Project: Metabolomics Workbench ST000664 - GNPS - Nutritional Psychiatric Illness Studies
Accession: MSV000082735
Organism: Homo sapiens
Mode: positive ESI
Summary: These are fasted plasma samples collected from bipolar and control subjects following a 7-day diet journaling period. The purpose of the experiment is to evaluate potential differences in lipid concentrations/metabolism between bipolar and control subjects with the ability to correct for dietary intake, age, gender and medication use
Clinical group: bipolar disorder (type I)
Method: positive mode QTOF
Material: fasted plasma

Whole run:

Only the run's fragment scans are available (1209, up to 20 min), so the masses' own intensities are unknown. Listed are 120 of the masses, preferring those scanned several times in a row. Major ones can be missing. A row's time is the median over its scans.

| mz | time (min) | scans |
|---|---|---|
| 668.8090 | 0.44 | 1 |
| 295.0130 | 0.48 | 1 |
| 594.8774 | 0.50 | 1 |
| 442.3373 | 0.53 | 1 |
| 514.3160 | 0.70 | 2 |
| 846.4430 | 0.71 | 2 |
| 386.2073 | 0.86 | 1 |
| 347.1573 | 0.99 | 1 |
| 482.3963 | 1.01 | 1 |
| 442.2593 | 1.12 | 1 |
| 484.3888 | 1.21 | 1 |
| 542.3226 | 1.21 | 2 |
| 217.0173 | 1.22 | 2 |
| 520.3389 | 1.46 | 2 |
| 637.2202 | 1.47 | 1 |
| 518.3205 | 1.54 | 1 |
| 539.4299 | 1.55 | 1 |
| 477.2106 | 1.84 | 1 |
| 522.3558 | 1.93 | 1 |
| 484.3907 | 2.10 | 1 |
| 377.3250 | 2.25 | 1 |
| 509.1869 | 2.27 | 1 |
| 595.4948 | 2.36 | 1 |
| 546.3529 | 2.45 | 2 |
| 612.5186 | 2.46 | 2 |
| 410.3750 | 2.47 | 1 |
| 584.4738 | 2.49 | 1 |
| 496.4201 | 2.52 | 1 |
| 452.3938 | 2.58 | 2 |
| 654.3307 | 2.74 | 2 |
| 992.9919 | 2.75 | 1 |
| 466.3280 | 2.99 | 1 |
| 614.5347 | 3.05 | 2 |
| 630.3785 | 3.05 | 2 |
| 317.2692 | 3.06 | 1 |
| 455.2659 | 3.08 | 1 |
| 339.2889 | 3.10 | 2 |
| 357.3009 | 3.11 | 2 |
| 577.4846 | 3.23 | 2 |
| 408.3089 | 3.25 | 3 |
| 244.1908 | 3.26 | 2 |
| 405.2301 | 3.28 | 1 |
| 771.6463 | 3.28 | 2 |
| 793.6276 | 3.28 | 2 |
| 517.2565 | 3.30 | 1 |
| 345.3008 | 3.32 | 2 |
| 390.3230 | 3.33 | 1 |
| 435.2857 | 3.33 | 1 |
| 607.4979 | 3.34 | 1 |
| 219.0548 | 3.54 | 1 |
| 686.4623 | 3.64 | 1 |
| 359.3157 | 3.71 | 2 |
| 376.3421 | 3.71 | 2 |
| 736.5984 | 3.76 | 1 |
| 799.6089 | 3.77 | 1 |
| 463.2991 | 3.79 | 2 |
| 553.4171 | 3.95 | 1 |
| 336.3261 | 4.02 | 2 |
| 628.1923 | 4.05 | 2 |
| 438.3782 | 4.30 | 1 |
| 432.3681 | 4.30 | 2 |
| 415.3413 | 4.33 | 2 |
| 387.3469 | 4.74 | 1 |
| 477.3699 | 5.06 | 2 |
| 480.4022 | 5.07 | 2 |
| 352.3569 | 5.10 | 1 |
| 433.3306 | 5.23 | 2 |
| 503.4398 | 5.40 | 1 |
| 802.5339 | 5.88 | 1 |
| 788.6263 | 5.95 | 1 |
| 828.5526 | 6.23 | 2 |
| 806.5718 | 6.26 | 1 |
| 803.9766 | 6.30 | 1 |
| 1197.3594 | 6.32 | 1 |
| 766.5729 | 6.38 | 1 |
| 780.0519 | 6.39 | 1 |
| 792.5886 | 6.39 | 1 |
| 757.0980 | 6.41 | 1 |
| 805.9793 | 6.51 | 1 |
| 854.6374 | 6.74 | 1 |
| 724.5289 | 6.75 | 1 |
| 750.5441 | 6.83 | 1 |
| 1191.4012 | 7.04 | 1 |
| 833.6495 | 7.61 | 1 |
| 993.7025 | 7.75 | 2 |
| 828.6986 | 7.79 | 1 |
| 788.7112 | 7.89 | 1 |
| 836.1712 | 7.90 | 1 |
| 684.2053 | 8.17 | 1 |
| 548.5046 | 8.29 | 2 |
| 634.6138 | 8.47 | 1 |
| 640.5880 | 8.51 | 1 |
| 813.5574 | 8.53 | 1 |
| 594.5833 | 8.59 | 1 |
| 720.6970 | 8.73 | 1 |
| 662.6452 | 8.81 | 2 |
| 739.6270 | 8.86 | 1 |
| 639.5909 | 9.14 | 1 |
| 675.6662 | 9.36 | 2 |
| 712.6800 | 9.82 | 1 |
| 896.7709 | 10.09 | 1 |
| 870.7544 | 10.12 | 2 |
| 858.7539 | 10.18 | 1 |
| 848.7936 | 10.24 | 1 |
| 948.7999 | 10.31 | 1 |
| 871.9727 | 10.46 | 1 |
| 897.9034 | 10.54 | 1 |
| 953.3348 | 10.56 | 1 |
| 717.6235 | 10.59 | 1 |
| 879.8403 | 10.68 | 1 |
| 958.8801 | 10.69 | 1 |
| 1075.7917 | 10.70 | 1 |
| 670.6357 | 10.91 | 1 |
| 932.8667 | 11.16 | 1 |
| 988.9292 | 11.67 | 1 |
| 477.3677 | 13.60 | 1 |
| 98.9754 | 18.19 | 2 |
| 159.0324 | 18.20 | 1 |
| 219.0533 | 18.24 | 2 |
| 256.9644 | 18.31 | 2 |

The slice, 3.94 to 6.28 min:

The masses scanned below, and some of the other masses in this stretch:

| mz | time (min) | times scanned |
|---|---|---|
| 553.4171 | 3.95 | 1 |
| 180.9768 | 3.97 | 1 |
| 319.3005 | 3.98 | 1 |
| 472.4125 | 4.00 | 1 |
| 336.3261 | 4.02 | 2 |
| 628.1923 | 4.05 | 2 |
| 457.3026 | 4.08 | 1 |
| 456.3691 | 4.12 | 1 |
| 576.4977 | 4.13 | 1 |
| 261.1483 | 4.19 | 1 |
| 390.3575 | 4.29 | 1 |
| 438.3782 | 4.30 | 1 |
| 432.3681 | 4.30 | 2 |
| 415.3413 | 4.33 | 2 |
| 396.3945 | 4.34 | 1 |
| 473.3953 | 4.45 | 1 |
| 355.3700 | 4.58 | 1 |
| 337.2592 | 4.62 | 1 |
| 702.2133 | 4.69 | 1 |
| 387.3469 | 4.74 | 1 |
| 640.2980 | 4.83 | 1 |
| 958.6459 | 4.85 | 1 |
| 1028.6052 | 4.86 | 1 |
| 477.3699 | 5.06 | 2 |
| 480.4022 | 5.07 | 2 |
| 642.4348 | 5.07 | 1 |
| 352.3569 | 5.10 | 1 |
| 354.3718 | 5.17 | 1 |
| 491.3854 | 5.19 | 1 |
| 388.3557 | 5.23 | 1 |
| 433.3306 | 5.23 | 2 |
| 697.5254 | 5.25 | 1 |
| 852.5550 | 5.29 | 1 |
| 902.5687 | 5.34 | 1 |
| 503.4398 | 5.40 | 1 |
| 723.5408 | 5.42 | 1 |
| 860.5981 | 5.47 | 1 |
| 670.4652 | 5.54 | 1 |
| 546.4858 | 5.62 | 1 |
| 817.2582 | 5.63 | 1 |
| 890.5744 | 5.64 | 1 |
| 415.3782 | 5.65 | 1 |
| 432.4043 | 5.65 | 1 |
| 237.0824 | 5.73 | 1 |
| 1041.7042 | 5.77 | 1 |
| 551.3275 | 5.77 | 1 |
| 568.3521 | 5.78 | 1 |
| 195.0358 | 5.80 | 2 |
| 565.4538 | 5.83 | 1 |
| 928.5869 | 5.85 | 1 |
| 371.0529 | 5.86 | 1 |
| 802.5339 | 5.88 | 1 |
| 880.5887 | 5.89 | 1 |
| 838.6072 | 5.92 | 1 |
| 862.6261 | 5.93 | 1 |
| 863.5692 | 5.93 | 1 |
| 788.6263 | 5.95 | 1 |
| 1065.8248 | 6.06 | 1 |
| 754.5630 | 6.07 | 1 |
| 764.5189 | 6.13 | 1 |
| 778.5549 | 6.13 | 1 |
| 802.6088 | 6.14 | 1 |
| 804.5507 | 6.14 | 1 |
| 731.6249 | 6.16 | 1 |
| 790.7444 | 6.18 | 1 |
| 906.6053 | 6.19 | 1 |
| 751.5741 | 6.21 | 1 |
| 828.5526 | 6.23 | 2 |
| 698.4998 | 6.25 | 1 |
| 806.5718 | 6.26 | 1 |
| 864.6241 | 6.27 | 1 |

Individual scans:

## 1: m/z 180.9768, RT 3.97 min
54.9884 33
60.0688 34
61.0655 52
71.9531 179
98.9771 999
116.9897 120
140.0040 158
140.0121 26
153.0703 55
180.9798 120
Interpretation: Reads as inorganic or metal-containing ion.

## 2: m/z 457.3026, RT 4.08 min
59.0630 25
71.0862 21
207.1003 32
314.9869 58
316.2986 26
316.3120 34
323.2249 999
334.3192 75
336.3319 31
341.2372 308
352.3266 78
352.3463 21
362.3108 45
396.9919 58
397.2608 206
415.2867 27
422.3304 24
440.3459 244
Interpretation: Tentative formulas, best first: C20H46N2O7P+, score 0.09.

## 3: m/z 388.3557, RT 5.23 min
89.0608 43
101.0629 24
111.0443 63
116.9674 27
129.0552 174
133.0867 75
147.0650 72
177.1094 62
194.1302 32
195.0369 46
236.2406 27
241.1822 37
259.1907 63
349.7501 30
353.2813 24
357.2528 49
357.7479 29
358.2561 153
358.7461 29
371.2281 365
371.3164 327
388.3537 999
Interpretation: Small ions: 133.0867 C6H13O3+, 89.0608 C4H9O2+.

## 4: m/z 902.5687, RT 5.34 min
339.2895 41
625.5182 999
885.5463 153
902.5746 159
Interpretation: Likely formula C47H81O13P ([M+NH4]+, ion C47H85NO13P+).
Fragment ions:
- 339.2895: C21H39O3+
- 885.5463: C47H82O13P+ (NH3 lost)
- 902.5746: C47H85NO13P+ (precursor)

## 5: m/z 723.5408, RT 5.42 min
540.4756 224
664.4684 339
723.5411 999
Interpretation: Tentatively the lipid SM 34:2;O2 (C39H77N2O6P, [M+Na]+).
Fragment ions:
- 664.4684: C36H68NNaO6P+ (C3H9N lost)
- 723.5411: C39H77N2NaO6P+ (precursor)

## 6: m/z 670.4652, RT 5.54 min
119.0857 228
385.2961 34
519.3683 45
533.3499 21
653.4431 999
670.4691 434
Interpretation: Likely formula C40H60O7 ([M+NH4]+, ion C40H64NO7+).
Fragment ions:
- 119.0857: C9H11+
- 519.3683: C31H51O6+
- 653.4431: C40H61O7+ (NH3 lost)
- 670.4691: C40H64NO7+ (precursor)

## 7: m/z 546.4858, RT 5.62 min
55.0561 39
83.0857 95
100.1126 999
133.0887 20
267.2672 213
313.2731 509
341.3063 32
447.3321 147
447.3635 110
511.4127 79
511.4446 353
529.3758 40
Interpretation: Small ions: 100.1126 C6H14N+, 83.0857 C6H11+.

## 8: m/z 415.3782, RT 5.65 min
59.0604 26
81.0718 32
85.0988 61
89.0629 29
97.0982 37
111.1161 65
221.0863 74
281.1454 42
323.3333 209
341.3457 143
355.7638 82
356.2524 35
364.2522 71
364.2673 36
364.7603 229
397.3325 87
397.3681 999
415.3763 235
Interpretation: Tentatively the lipid MG 22:0 (C25H50O4, [M+H]+). This scan alone may not settle the call.
Fragment ions:
- 111.1161: C8H15+
- 323.3333: C22H43O+ (C3H8O3 lost)
- 397.3681: C25H49O3+ (H2O lost)
- 415.3763: C25H51O4+ (precursor)

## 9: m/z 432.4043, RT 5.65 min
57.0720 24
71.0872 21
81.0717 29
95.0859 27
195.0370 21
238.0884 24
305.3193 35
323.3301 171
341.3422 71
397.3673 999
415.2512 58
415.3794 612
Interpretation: Elutes with scan 8, and the two masses fit one molecule, C25H50O4, as [M+H]+ there and [M+NH4]+ here. Tentatively the lipid MG 22:0 (C25H50O4, [M+NH4]+).
Fragment ions:
- 323.3301: C22H43O+
- 341.3422: C22H45O2+ (C3H9NO2 lost)
- 397.3673: C25H49O3+ (H2O + NH3 lost)
- 415.3794: C25H51O4+ (NH3 lost)

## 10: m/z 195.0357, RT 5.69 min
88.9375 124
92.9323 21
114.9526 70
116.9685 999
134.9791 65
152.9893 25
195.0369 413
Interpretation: Reads as inorganic or metal-containing ion.

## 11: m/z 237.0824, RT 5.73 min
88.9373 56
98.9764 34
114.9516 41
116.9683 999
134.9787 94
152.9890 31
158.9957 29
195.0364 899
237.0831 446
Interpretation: Reads as inorganic or metal-containing ion.

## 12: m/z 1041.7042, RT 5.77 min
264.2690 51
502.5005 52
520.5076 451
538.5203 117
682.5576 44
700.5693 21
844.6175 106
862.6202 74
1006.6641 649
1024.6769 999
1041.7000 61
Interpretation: Likely formula C52H97NO18 ([M+NH4]+, ion C52H101N2O18+). Likely class: Sphingolipids.
Fragment ions:
- 264.2690: C18H34N+
- 502.5005: C34H64NO+
- 844.6175: C46H86NO12+
- 1006.6641: C52H96NO17+ (H2O + NH3 lost)
- 1024.6769: C52H98NO18+ (NH3 lost)
- 1041.7000: C52H101N2O18+ (precursor)

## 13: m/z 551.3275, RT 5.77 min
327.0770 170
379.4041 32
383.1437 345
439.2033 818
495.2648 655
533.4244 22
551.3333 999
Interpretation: [M+H]+ of C34H47O4P; best candidate, uncertain: bis(2,4-ditert-butylphenyl) phenyl phosphate, CC(C)(C)c1ccc(OP(=O)(Oc2ccccc2)Oc2ccc(C(C)(C)C)cc2C(C)(C)C)c(C(C)(C)C)c1.
Fragment ions:
- 327.0770: C18H16O4P+
- 383.1437: C22H24O4P+
- 439.2033: C26H32O4P+
- 495.2648: C30H40O4P+ (C4H8 lost)
- 551.3333: C34H48O4P+ (precursor)
Possible structures for C34H47O4P [M+H]+ (probability):
- bis(2,4-ditert-butylphenyl) phenyl phosphate, CC(C)(C)c1ccc(OP(=O)(Oc2ccccc2)Oc2ccc(C(C)(C)C)cc2C(C)(C)C)c(C(C)(C)C)c1 0.55
- other 0.45

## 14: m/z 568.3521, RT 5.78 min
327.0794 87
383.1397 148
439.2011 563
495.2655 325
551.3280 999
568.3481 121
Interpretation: Elutes with scan 13, and the two masses fit one molecule, C34H47O4P, as [M+H]+ there and [M+NH4]+ here. So this ion is probably C34H51NO4P+.
Fragment ions:
- 327.0794: C18H16O4P+
- 383.1397: C22H24O4P+
- 495.2655: C30H40O4P+ (C4H11N lost)
- 551.3280: C34H48O4P+ (NH3 lost)
Possible structures for C34H47O4P [M+NH4]+ (probability):
- bis(2,4-ditert-butylphenyl) phenyl phosphate, CC(C)(C)c1ccc(OP(=O)(Oc2ccccc2)Oc2ccc(C(C)(C)C)cc2C(C)(C)C)c(C(C)(C)C)c1 0.22
- CC(C)(C)c1ccc(OP(=O)(Oc2ccc(C(C)(C)C)cc2)Oc2ccc(C(C)(C)C)cc2C(C)(C)C)cc1 (in silico) 0.12
- other 0.66

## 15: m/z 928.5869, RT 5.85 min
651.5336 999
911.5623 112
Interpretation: Tentatively the lipid PI 40:6 (C49H83O13P, [M+NH4]+).
Fragment ions:
- 911.5623: C49H84O13P+ (NH3 lost)

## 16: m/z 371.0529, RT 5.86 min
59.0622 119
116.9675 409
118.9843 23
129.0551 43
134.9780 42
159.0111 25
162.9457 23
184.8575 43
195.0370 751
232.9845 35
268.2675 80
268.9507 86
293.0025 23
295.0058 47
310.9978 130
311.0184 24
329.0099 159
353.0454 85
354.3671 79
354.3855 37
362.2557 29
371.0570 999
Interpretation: Reads as metal adduct ion.

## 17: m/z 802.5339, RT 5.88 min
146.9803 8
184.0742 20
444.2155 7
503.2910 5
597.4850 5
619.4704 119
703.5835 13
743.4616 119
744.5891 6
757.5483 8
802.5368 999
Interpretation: Probably PC 36:5, C44H78NO8P, as [M+Na]+.
Fragment ions:
- 743.4616: C41H69NaO8P+ (C3H9N lost)
- 802.5368: C44H78NNaO8P+ (precursor)

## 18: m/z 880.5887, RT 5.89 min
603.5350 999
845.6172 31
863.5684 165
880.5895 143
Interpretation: Likely formula C45H83O13P ([M+NH4]+, ion C45H87NO13P+).
Fragment ions:
- 603.5350: C39H71O4+
- 863.5684: C45H84O13P+ (NH3 lost)
- 880.5895: C45H87NO13P+ (precursor)

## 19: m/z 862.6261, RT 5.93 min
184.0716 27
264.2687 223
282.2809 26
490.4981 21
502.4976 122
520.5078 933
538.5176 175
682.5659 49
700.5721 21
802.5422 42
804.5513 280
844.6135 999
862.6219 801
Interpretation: Tentatively the lipid Hex2Cer 34:1;O2 (C46H87NO13, [M+H]+).
Fragment ions:
- 264.2687: C18H34N+
- 502.4976: C34H64NO+
- 520.5078: C34H66NO2+
- 538.5176: C34H68NO3+
- 682.5659: C40H76NO7+
- 804.5513: C42H78NO13+ (C4H10 lost)
- 844.6135: C46H86NO12+ (H2O lost)
- 862.6219: C46H88NO13+ (precursor)

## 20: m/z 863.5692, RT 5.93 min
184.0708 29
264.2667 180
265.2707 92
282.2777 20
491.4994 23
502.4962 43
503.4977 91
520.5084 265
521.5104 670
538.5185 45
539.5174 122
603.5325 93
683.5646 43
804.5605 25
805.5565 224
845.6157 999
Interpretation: Best ion formula, uncertain: C45H84O13P+.

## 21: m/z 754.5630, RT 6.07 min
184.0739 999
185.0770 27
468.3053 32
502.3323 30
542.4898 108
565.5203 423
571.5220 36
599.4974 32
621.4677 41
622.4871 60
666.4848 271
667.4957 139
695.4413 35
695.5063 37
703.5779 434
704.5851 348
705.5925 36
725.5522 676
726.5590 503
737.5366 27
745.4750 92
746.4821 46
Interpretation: Precursor ion composition C39H81NO10P+; no structure assigned.
Fragment ions:
- 184.0739: C5H15NO4P+
- 565.5203: C36H69O4+
- 621.4677: C37H66O5P+

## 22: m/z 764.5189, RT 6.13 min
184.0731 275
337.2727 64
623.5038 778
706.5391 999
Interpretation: Ion formula C43H75NO8P+; adduct and structure open.
Fragment ions:
- 184.0731: C5H15NO4P+
- 337.2727: C21H37O3+
- 623.5038: C41H67O4+

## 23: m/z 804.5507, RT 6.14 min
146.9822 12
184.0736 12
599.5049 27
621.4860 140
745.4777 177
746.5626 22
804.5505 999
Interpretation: Likely formula C44H80NO8P ([M+Na]+, ion C44H80NNaO8P+). Likely class: Glycerophospholipids.
Fragment ions:
- 146.9822: C2H5NaO4P+
- 745.4777: C41H71NaO8P+ (C3H9N lost)
- 804.5505: C44H80NNaO8P+ (precursor)

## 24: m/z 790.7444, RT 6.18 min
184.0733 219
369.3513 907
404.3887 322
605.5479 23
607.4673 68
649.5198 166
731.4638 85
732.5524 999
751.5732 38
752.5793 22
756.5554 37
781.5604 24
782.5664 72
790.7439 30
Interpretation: Best ion formula, uncertain: C54H96NO2+.

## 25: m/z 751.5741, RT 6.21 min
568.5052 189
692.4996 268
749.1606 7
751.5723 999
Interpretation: Likely formula C41H81N2O6P ([M+Na]+, ion C41H81N2NaO6P+). Likely class: Sphingolipids.
Fragment ions:
- 692.4996: C38H72NNaO6P+ (C3H9N lost)
- 751.5723: C41H81N2NaO6P+ (precursor)

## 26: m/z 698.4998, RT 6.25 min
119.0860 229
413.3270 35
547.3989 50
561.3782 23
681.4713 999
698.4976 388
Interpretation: Best ion formula, uncertain: C42H68NO7+.
Fragment ions:
- 119.0860: C9H11+
- 547.3989: C33H55O6+
- 681.4713: C42H65O7+ (NH3 lost)
- 698.4976: C42H68NO7+ (precursor)
Possible structures for C42H64O7 [M+NH4]+ (probability):
- CCCCCCCCCCCCCCCCCC(=O)OCC(O)C1OC(c2ccc(C)c(C)c2)OC2COC(c3ccc(C)c(C)c3)OC21 0.14
- other 0.86

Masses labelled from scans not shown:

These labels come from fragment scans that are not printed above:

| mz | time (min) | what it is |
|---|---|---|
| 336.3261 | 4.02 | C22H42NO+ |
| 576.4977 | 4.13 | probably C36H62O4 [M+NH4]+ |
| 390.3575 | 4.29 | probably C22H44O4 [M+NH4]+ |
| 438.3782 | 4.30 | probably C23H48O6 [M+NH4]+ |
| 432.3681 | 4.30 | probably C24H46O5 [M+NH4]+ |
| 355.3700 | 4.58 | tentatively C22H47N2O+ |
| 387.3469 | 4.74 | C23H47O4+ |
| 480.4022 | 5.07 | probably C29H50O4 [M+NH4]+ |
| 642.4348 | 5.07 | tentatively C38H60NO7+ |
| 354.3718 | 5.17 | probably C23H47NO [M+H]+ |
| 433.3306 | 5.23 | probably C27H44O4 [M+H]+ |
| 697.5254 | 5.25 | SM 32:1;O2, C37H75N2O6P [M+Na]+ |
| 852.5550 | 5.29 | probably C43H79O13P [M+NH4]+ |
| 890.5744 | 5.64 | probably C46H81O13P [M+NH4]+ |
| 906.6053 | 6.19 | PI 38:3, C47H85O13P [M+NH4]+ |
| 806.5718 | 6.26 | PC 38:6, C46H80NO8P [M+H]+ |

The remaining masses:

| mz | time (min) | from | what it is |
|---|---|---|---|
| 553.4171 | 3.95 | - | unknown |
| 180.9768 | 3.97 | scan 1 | probably an inorganic or metal-containing ion |
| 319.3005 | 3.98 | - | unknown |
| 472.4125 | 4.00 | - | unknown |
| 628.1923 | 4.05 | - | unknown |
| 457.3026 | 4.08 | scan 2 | unknown |
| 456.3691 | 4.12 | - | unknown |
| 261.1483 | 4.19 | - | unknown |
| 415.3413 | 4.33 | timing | probably [M+H]+ of the molecule that gives 432.3681 (C24H46O5) |
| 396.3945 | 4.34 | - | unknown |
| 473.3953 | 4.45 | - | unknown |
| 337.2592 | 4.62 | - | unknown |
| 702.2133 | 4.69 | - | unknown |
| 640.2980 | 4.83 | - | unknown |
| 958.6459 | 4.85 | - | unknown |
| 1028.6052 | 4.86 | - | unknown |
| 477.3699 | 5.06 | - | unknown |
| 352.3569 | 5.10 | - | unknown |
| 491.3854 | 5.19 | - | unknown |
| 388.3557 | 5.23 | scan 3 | unknown |
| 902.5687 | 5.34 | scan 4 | probably C47H81O13P [M+NH4]+ |
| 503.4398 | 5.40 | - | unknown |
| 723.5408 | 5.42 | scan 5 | tentatively SM 34:2;O2, C39H77N2O6P [M+Na]+ |
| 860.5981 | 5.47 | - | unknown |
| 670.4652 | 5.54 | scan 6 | probably C40H60O7 [M+NH4]+ |
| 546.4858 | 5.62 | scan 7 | unknown |
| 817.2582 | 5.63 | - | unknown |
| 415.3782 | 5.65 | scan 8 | tentatively MG 22:0, C25H50O4 [M+H]+ |
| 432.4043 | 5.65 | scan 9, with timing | probably [M+NH4]+ of the molecule that gives 415.3782 (tentatively MG 22:0) |
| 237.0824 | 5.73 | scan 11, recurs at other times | probably an inorganic or metal-containing ion (perhaps background, or a peak's tail) |
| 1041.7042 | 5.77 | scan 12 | probably C52H97NO18 [M+NH4]+ |
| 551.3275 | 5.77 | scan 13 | tentatively bis(2,4-ditert-butylphenyl) phenyl phosphate, C34H47O4P [M+H]+, usually a lab contaminant |
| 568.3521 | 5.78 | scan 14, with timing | probably [M+NH4]+ of the molecule that gives 551.3275 (tentatively bis(2,4-ditert-butylphenyl) phenyl phosphate), usually a lab contaminant |
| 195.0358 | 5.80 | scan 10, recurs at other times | probably an inorganic or metal-containing ion (perhaps background, or a peak's tail) |
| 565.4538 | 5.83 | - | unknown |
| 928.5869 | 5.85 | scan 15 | tentatively PI 40:6, C49H83O13P [M+NH4]+ |
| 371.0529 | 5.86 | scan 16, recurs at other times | probably a metal adduct ion (perhaps background, or a peak's tail) |
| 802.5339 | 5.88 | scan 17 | likely PC 36:5, C44H78NO8P [M+Na]+ |
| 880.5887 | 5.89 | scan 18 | probably C45H83O13P [M+NH4]+ |
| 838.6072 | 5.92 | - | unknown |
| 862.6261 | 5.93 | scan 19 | tentatively Hex2Cer 34:1;O2, C46H87NO13 [M+H]+ |
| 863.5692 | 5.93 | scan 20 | tentatively C45H84O13P+ |
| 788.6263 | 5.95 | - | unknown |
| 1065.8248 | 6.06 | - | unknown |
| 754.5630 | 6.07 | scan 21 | C39H81NO10P+ |
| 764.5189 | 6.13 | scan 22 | C43H75NO8P+ |
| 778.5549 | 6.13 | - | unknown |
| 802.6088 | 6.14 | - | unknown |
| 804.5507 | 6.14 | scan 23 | probably C44H80NO8P [M+Na]+ |
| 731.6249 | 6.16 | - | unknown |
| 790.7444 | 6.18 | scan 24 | tentatively C54H96NO2+ |
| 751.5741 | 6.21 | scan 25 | probably C41H81N2O6P [M+Na]+ |
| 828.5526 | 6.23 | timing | probably [M+Na]+ of the molecule that gives 806.5718 (PC 38:6) |
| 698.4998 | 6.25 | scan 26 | tentatively C42H68NO7+ |
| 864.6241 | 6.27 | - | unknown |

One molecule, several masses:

- At 4.30 min, 2 masses probably come from one molecule, C24H46O5: 432.3681 [M+NH4]+ and 415.3413 [M+H]+.
- At 5.65 min, 2 masses probably come from one molecule, tentatively MG 22:0 (C25H50O4): 415.3782 [M+H]+ and 432.4043 [M+NH4]+.
- At 5.77 min, 2 masses probably come from one molecule, tentatively bis(2,4-ditert-butylphenyl) phenyl phosphate (C34H47O4P), usually a lab contaminant: 551.3275 [M+H]+ and 568.3521 [M+NH4]+.
- At 6.26 min, 2 masses probably come from one molecule, PC 38:6 (C46H80NO8P): 806.5718 [M+H]+ and 828.5526 [M+Na]+.